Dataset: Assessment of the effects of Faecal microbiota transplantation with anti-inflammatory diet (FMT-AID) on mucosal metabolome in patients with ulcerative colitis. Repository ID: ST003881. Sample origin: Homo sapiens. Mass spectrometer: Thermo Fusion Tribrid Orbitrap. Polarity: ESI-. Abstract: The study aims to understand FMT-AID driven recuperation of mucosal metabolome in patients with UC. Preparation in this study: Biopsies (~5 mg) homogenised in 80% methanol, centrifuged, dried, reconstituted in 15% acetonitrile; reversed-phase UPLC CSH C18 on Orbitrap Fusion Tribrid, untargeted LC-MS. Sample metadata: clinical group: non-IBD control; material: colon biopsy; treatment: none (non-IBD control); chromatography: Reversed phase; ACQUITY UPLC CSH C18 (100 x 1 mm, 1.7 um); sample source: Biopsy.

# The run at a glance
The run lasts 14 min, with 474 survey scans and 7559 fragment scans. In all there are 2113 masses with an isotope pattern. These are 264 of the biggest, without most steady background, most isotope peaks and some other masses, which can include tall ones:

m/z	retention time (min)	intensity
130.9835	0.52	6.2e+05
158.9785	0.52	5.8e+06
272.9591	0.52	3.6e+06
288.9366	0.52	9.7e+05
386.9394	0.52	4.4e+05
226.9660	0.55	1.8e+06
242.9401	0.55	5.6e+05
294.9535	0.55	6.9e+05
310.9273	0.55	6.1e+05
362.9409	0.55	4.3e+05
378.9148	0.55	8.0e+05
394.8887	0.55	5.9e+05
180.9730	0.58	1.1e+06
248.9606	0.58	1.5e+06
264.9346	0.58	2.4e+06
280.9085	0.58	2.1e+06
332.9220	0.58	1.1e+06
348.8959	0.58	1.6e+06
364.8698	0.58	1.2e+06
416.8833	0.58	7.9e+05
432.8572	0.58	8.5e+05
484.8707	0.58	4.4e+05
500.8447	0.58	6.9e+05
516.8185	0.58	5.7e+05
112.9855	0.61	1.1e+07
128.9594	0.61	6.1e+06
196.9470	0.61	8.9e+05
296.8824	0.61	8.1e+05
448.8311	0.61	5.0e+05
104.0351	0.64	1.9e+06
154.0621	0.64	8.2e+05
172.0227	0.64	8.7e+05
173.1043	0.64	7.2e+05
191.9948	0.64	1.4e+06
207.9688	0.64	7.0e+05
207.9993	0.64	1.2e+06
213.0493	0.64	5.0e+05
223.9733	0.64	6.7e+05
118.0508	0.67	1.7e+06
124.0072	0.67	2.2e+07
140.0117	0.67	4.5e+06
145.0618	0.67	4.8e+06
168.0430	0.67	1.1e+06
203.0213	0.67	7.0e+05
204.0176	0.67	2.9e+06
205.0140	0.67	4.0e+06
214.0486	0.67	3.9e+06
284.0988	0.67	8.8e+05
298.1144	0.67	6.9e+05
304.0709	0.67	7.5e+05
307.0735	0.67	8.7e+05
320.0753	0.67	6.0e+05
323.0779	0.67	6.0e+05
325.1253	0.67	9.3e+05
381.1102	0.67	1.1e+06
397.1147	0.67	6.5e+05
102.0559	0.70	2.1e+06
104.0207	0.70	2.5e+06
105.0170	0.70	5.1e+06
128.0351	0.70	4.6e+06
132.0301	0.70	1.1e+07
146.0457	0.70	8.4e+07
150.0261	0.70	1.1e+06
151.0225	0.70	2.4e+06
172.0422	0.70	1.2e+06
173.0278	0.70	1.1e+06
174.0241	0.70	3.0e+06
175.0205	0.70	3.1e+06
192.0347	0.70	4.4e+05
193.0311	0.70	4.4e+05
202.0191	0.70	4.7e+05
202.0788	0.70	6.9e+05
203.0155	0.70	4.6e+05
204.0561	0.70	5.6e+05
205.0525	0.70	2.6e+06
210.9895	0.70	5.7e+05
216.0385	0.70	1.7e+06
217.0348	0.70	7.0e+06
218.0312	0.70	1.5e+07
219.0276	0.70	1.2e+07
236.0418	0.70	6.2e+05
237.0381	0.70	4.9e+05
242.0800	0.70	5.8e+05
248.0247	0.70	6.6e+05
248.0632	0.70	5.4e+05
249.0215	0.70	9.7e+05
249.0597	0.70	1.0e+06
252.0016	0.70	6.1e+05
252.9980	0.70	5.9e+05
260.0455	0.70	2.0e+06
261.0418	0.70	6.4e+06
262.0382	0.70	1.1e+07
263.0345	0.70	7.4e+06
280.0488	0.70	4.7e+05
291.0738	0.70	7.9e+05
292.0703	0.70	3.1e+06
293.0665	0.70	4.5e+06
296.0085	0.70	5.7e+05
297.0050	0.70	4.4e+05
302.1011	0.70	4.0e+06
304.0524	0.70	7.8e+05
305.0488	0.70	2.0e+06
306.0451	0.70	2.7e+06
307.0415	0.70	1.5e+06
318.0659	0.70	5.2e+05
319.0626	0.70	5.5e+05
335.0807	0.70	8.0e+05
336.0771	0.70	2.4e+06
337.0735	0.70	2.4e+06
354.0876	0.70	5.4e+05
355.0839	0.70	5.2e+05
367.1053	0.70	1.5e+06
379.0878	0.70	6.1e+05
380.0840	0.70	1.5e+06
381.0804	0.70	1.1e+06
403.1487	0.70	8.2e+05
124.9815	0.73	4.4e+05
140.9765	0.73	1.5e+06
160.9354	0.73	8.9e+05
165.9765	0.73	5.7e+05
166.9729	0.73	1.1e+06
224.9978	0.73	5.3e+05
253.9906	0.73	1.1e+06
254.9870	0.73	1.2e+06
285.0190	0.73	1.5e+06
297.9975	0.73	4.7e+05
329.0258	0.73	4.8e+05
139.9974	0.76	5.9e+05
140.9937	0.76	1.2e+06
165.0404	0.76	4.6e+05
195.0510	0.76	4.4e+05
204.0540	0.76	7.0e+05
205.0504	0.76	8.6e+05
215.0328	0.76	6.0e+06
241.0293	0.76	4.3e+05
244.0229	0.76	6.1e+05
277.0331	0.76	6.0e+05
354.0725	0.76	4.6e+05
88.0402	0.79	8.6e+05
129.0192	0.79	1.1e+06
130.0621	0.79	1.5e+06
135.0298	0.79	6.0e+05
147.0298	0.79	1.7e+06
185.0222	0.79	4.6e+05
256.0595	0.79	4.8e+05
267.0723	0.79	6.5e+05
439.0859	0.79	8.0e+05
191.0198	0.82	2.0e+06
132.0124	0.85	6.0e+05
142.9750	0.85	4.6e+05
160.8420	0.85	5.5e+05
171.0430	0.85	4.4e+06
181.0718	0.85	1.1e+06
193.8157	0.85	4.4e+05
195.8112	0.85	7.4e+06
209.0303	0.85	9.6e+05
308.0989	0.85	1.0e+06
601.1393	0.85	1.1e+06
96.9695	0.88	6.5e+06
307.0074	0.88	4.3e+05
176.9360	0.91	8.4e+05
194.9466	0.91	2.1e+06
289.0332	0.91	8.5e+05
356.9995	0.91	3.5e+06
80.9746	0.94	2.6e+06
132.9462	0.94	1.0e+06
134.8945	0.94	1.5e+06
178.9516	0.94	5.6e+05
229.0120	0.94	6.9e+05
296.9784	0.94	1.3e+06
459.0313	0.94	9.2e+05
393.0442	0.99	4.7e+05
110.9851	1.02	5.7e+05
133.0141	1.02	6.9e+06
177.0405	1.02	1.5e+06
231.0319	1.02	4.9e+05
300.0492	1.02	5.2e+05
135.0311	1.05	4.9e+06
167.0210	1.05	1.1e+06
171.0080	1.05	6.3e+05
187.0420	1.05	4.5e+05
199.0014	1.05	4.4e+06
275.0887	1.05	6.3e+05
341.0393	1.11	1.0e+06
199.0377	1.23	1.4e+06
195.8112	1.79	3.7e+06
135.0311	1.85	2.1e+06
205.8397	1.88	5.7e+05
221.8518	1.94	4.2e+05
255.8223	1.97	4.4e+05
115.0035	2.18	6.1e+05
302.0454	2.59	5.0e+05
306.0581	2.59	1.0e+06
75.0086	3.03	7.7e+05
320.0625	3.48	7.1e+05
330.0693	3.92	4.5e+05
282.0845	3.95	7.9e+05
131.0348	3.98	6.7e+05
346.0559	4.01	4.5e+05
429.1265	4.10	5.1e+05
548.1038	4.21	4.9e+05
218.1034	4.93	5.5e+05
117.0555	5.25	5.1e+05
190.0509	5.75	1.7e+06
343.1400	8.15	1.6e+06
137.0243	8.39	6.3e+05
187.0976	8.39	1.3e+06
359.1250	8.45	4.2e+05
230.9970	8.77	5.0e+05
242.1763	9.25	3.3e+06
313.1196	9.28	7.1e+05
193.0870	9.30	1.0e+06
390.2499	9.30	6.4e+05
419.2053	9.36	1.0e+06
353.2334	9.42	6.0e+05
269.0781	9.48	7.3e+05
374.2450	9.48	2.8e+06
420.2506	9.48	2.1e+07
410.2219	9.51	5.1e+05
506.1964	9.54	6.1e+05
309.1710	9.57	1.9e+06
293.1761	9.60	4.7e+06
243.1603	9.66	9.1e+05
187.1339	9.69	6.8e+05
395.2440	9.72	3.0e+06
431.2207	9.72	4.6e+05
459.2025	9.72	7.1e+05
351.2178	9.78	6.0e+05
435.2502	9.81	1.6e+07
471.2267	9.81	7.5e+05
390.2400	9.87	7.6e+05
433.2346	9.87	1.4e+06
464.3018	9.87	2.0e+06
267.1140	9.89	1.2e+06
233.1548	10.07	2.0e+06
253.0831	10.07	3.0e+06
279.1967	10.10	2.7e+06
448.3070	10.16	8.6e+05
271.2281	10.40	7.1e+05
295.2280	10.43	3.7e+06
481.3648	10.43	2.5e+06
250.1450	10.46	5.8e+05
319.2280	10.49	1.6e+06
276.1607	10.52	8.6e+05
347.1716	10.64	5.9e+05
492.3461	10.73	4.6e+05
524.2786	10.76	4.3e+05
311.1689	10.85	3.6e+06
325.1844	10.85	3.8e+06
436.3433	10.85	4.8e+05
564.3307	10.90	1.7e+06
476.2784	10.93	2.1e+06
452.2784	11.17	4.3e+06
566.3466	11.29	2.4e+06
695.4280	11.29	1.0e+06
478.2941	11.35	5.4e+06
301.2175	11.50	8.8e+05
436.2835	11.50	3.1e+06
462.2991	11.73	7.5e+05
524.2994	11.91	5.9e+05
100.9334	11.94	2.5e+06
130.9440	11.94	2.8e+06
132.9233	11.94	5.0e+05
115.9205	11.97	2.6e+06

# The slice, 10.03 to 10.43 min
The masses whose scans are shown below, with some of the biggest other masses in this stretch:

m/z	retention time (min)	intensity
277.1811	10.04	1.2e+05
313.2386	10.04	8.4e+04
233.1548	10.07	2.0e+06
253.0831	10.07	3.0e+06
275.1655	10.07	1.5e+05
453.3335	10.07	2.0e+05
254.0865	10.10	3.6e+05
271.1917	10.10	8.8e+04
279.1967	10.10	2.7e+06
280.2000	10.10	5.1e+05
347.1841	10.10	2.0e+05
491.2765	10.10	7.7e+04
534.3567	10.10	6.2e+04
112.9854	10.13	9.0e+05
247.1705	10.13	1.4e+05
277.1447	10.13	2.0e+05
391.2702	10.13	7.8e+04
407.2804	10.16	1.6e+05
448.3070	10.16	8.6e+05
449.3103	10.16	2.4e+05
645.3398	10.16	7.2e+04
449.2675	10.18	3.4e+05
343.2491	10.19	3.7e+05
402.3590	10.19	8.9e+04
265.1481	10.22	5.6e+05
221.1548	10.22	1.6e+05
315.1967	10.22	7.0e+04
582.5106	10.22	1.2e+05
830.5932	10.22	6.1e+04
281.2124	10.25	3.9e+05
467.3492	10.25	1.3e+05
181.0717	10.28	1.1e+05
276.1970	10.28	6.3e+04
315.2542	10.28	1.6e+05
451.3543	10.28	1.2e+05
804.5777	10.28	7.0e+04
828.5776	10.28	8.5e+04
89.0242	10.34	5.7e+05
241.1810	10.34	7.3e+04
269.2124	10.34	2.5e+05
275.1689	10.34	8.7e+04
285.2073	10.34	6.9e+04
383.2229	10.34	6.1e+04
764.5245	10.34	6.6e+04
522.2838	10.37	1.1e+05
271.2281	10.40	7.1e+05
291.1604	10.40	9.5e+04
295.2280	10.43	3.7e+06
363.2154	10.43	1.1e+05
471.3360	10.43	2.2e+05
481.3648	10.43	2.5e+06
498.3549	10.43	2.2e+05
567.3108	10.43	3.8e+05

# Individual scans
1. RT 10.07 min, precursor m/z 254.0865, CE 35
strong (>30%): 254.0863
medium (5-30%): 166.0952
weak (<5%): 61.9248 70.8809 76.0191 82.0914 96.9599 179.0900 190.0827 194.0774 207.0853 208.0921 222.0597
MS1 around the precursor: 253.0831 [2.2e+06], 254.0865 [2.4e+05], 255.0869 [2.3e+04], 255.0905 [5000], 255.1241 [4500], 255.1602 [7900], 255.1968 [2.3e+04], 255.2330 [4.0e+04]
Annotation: Composition C11H13N2O5-; not identified further. The selected precursor is its M+1 isotope peak.

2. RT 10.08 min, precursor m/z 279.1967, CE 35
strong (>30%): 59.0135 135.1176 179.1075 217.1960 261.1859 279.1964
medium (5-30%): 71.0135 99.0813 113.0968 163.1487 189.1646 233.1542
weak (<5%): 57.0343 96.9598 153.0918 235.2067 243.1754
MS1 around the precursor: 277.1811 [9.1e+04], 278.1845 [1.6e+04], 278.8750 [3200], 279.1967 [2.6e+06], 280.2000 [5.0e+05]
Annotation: C17H28O3, seen as [M-H]-: FA 17:3;O. (fatty acid).
Annotated peaks: 279.1964 precursor; 261.1859 C17H25O2-; 235.2067 C16H27O-; 217.1960 C16H25-; 189.1646 C14H21-; 179.1075 C11H15O2-; 163.1487 C12H19-; 135.1176 C10H15-; 113.0968 C7H13O-; 59.0135 C2H3O2-

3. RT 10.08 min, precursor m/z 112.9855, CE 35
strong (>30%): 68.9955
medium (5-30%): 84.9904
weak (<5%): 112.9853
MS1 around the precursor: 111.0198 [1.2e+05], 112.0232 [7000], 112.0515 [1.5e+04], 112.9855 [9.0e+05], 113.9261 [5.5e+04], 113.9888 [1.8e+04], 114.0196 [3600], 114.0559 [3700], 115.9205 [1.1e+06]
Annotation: Composition C2F3O2-; not identified further. Likely class: Carboxylic acids and derivatives.
Annotated peaks: 112.9853 precursor; 84.9904 CF3O-; 68.9955 CF3-

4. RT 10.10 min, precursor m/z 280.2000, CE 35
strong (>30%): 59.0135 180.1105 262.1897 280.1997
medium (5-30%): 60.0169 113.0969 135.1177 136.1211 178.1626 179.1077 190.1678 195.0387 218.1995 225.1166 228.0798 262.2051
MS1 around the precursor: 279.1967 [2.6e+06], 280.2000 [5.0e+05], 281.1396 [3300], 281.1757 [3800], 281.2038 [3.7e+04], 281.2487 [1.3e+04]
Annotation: Composition C17H27O3-; not identified further. The selected precursor is its M+1 isotope peak.

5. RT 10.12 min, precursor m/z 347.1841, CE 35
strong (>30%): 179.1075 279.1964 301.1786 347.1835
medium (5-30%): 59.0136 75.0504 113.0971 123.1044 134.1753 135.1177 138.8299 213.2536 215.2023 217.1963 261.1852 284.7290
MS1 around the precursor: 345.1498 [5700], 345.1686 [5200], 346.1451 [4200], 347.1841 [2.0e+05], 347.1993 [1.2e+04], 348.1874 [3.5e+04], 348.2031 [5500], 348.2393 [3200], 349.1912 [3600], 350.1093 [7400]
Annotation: Comes out with scan 2, and the two masses fit one molecule, C17H28O3, as [M-H]- there and [M-H+HCOONa]- here. So this ion is probably C18H28NaO5-.
Annotated peaks: 347.1835 precursor; 301.1786 C17H26NaO3-; 279.1964 C17H27O3-; 261.1852 C17H25O2-; 217.1963 C16H25-; 179.1075 C11H15O2-; 135.1177 C10H15-; 113.0971 C7H13O-; 59.0136 C2H3O2-

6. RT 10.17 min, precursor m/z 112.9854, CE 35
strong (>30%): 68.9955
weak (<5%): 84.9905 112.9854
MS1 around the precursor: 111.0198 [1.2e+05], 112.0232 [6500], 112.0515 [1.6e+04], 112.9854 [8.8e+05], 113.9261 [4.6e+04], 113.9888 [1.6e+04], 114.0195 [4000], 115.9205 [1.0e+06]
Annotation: Composition C2F3O2-; not identified further. Likely class: Carboxylic acids and derivatives.
Annotated peaks: 112.9854 precursor; 68.9955 CF3-

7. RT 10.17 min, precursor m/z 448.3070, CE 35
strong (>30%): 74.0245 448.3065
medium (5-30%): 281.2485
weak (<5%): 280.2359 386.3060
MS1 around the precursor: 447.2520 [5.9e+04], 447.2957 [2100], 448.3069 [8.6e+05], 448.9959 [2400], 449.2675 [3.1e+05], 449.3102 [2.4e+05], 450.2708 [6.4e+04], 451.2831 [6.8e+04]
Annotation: Glycoursodeoxycholic acid, CC(CCC(=O)NCC(=O)O)C1CCC2C3C(O)CC4CC(O)CCC4(C)C3CCC12C or a close isomer (C26H43NO5, [M-H]-). Likely class: Steroids and steroid derivatives.
Annotated peaks: 448.3065 precursor; 281.2485 C18H33O2-; 74.0245 C2H4NO2-

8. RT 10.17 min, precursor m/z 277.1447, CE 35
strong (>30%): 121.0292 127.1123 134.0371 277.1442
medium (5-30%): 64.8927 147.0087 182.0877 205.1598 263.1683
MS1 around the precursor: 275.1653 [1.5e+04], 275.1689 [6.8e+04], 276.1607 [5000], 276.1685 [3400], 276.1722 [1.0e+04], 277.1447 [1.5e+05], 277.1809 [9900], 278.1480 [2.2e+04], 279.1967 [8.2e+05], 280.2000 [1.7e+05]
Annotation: C16H21O4-; most likely C16H22O4 as [M-H]-. No structure assigned. Likely class: Benzene and substituted derivatives.
Annotated peaks: 277.1442 precursor; 205.1598 C14H21O-; 134.0371 C8H6O2-•; 127.1123 C8H15O-; 121.0292 C7H5O2-

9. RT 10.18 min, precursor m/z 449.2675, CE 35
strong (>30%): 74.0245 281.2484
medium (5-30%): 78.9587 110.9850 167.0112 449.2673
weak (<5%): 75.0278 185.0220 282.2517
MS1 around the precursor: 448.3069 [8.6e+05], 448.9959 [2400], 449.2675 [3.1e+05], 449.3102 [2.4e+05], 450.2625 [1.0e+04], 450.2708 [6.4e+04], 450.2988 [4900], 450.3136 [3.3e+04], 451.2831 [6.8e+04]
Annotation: Composition C22H42O7P-; not identified further. Likely class: Glycerophospholipids.
Annotated peaks: 449.2673 precursor; 281.2484 C18H33O2-; 167.0112 C4H8O5P-; 110.9850 CH4O4P-; 78.9587 O3P-

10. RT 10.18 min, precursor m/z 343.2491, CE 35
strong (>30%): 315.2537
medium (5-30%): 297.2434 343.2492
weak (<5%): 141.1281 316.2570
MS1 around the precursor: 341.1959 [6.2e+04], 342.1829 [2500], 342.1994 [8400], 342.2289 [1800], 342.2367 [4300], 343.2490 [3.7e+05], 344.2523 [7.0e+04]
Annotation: Composition C19H35O5-; not identified further. Likely class: Fatty Acyls.
Annotated peaks: 343.2492 precursor; 315.2537 C18H35O4-; 297.2434 C18H33O3-

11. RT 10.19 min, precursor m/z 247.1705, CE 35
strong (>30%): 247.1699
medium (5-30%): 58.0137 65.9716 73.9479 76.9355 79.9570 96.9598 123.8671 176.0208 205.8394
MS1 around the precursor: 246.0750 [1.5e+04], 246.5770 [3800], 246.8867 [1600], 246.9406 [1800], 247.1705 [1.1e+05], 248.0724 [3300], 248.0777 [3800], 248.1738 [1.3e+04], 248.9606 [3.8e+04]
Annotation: Tentative composition C16H23O2-. Another ion of the same compound would help confirm this.

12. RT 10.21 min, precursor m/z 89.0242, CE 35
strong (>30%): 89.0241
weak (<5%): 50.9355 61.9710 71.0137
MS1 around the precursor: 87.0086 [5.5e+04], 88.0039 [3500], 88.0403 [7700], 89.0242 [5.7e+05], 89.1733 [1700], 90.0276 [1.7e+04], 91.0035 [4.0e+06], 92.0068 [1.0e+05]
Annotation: Tentative composition C3H5O3-.

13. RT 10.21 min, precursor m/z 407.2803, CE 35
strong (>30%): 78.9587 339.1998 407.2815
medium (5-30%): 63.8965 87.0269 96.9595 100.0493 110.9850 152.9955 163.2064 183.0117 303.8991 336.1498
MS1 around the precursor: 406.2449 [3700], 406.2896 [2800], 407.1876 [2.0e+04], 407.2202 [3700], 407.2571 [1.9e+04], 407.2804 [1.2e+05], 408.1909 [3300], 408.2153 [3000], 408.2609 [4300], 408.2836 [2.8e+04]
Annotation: Composition C24H39O5-; not identified further. A better scan would help confirm this. Much of the strong signal is not assigned to this ion.

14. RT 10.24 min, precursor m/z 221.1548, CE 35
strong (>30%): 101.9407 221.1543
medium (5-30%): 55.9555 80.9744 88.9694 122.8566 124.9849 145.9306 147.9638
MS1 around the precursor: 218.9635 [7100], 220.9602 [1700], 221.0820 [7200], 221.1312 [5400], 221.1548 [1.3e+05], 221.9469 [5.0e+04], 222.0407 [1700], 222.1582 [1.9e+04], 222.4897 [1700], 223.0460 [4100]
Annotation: Tentative composition C14H21O2-.

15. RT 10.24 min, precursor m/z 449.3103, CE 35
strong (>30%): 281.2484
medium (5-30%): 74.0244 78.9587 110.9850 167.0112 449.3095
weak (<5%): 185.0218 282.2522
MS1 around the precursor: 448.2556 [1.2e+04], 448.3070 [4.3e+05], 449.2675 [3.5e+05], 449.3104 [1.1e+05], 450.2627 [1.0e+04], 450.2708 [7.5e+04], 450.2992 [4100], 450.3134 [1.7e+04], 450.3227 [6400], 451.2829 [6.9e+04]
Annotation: Likely Glycoursodeoxycholic acid, CC(CCC(=O)NCC(=O)O)C1CCC2C3C(O)CC4CC(O)CCC4(C)C3CCC12C or a close isomer (C26H43NO5, [M-H]-). Likely class: Steroids and steroid derivatives. The selected precursor is its M+1 isotope peak. The spectrum may be mixed.

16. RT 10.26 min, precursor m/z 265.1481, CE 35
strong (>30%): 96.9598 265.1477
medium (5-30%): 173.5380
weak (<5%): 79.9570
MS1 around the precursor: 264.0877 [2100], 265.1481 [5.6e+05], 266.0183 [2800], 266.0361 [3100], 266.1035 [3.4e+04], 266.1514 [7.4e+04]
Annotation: Likely Dodecyl sulfate, CCCCCCCCCCCCOS(=O)(=O)O or a close isomer (C12H26O4S, [M-H]-). Likely class: Organic sulfuric acids and derivatives.
Annotated peaks: 265.1477 precursor; 96.9598 HO4S-

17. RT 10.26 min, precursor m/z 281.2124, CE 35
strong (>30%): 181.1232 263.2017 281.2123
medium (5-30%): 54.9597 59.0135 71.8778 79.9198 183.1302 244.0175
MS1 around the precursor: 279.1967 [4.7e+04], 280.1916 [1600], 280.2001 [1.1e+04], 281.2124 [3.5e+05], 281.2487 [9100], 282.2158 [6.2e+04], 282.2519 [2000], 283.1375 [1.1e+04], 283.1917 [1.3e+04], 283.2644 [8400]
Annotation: Probably FA 17:2;O, C17H30O3, as [M-H]-.
Annotated peaks: 281.2123 precursor; 263.2017 C17H27O2-; 181.1232 C11H17O2-; 59.0135 C2H3O2-

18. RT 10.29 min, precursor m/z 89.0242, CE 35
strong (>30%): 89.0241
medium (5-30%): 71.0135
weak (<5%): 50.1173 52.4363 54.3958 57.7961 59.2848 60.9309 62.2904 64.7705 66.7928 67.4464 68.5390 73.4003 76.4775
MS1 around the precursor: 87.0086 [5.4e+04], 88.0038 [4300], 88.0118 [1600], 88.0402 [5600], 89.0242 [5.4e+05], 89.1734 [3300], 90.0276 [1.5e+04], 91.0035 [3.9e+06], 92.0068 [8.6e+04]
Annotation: Composition C3H5O3-; not identified further. A better scan would help confirm this.

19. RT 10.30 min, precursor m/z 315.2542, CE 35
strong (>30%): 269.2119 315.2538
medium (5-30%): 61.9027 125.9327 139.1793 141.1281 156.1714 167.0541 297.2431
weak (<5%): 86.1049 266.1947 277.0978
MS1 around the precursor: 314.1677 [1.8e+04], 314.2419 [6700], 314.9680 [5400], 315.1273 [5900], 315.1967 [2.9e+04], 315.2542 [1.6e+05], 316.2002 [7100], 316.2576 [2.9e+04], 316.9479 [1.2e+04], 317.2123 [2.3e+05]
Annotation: Composition C18H35O4-; not identified further.
Annotated peaks: 315.2538 precursor; 297.2431 C18H33O3-; 269.2119 C16H29O3-; 141.1281 C9H17O-

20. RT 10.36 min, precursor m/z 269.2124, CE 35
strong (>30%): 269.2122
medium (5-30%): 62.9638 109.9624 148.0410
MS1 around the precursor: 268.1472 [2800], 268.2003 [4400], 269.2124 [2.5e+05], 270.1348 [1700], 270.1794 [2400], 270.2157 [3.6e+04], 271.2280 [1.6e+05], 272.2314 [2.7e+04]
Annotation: Elutes with scan 19, which has this ion among its fragments, so it may be a piece broken off in the ion source. Going by this scan only: Tentative composition C16H29O3-.

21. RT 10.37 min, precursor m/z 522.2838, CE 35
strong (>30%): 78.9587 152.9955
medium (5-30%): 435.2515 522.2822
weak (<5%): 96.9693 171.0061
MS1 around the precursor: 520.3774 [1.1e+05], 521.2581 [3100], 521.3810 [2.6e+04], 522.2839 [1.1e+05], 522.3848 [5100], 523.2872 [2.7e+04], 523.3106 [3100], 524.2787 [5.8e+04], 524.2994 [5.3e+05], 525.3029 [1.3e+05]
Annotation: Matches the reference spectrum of LPS 18:1: C24H46NO9P, ion [M-H]-. The chain is known only by its carbons and double bonds. Compound class: lysophosphatidylserine.
Annotated peaks: 522.2822 precursor; 435.2515 C21H40O7P-; 171.0061 C3H8O6P-; 152.9955 C3H6O5P-; 96.9693 H2O4P-; 78.9587 O3P-

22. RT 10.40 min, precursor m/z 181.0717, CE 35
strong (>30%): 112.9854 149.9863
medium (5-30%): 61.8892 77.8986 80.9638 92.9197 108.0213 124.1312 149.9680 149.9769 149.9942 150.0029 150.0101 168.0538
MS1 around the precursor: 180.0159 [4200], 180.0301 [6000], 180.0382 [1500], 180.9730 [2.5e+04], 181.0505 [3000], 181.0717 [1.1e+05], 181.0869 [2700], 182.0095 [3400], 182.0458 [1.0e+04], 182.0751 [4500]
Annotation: Tentative composition C6H13O6-. A better scan would help confirm this. Much of the strong signal is not assigned to this ion.

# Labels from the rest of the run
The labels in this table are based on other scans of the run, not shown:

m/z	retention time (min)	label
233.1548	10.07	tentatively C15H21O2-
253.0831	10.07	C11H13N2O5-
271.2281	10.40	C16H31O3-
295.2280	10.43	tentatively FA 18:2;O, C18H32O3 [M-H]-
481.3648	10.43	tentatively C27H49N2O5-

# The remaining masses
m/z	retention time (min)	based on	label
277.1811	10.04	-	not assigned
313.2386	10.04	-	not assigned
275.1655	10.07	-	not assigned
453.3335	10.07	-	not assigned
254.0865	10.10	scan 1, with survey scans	probably an isotope peak of 253.0831
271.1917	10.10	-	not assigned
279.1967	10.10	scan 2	putatively FA 17:3;O, C17H28O3 [M-H]-
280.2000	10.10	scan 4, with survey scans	probably an isotope peak of 279.1967
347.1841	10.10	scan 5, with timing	probably [M-H+HCOONa]- of the molecule that gives 279.1967 (putatively FA 17:3;O)
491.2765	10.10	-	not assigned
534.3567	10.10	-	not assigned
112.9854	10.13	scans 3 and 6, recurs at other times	C2F3O2- (perhaps background, or a peak's tail)
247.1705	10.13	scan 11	tentatively C16H23O2-
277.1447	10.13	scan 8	probably C16H22O4 [M-H]-
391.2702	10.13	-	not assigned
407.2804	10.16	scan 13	probably C24H39O5- (the spectrum may be mixed)
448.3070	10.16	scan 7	Glycoursodeoxycholic acid or an isomer, C26H43NO5 [M-H]-
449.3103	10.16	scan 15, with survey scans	probably an isotope peak of 448.3070
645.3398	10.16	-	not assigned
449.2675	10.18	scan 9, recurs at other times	C22H42O7P- (perhaps background, or a peak's tail)
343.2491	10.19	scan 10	C19H35O5-
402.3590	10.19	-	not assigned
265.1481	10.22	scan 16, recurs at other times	likely Dodecyl sulfate or an isomer, C12H26O4S [M-H]-, usually a lab contaminant (perhaps background, or a peak's tail)
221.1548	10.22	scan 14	tentatively C14H21O2-
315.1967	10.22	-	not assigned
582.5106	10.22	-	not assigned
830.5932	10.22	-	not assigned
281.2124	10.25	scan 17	likely FA 17:2;O, C17H30O3 [M-H]-
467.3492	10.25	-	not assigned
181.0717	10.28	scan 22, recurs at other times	tentatively C6H13O6- (the spectrum may be mixed) (perhaps background, or a peak's tail)
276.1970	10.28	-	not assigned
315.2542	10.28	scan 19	C18H35O4-
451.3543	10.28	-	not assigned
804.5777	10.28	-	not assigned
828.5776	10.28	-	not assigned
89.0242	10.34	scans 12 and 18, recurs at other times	tentatively C3H5O3- (perhaps background, or a peak's tail)
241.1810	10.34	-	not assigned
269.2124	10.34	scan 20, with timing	C16H29O3-, probably an in-source fragment of the molecule that gives 315.2542 (C18H35O4-)
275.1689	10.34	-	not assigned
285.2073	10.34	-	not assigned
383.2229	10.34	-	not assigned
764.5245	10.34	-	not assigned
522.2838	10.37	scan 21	putatively LPS 18:1, C24H46NO9P [M-H]-
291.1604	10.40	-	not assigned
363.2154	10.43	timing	probably [M-H+HCOONa]- of the molecule that gives 295.2280 (tentatively FA 18:2;O)
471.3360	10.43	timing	probably [M+Cl]- of the molecule that gives 481.3648 (tentatively C26H48N2O3)
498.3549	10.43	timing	probably [M+NO3]- of the molecule that gives 481.3648 (tentatively C26H48N2O3)
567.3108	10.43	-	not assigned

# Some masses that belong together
- At 10.10 min, 2 masses probably come from one molecule, putatively FA 17:3;O (C17H28O3): 279.1967 [M-H]- and 347.1841 [M-H+HCOONa]-.
- At 10.43 min, 2 masses probably come from one molecule, tentatively FA 18:2;O (C18H32O3): 295.2280 [M-H]- and 363.2154 [M-H+HCOONa]-.
- At 10.43 min, 3 masses probably come from one molecule, C26H48N2O3: 481.3648 [M+HCOO]-, 471.3360 [M+Cl]- and 498.3549 [M+NO3]-.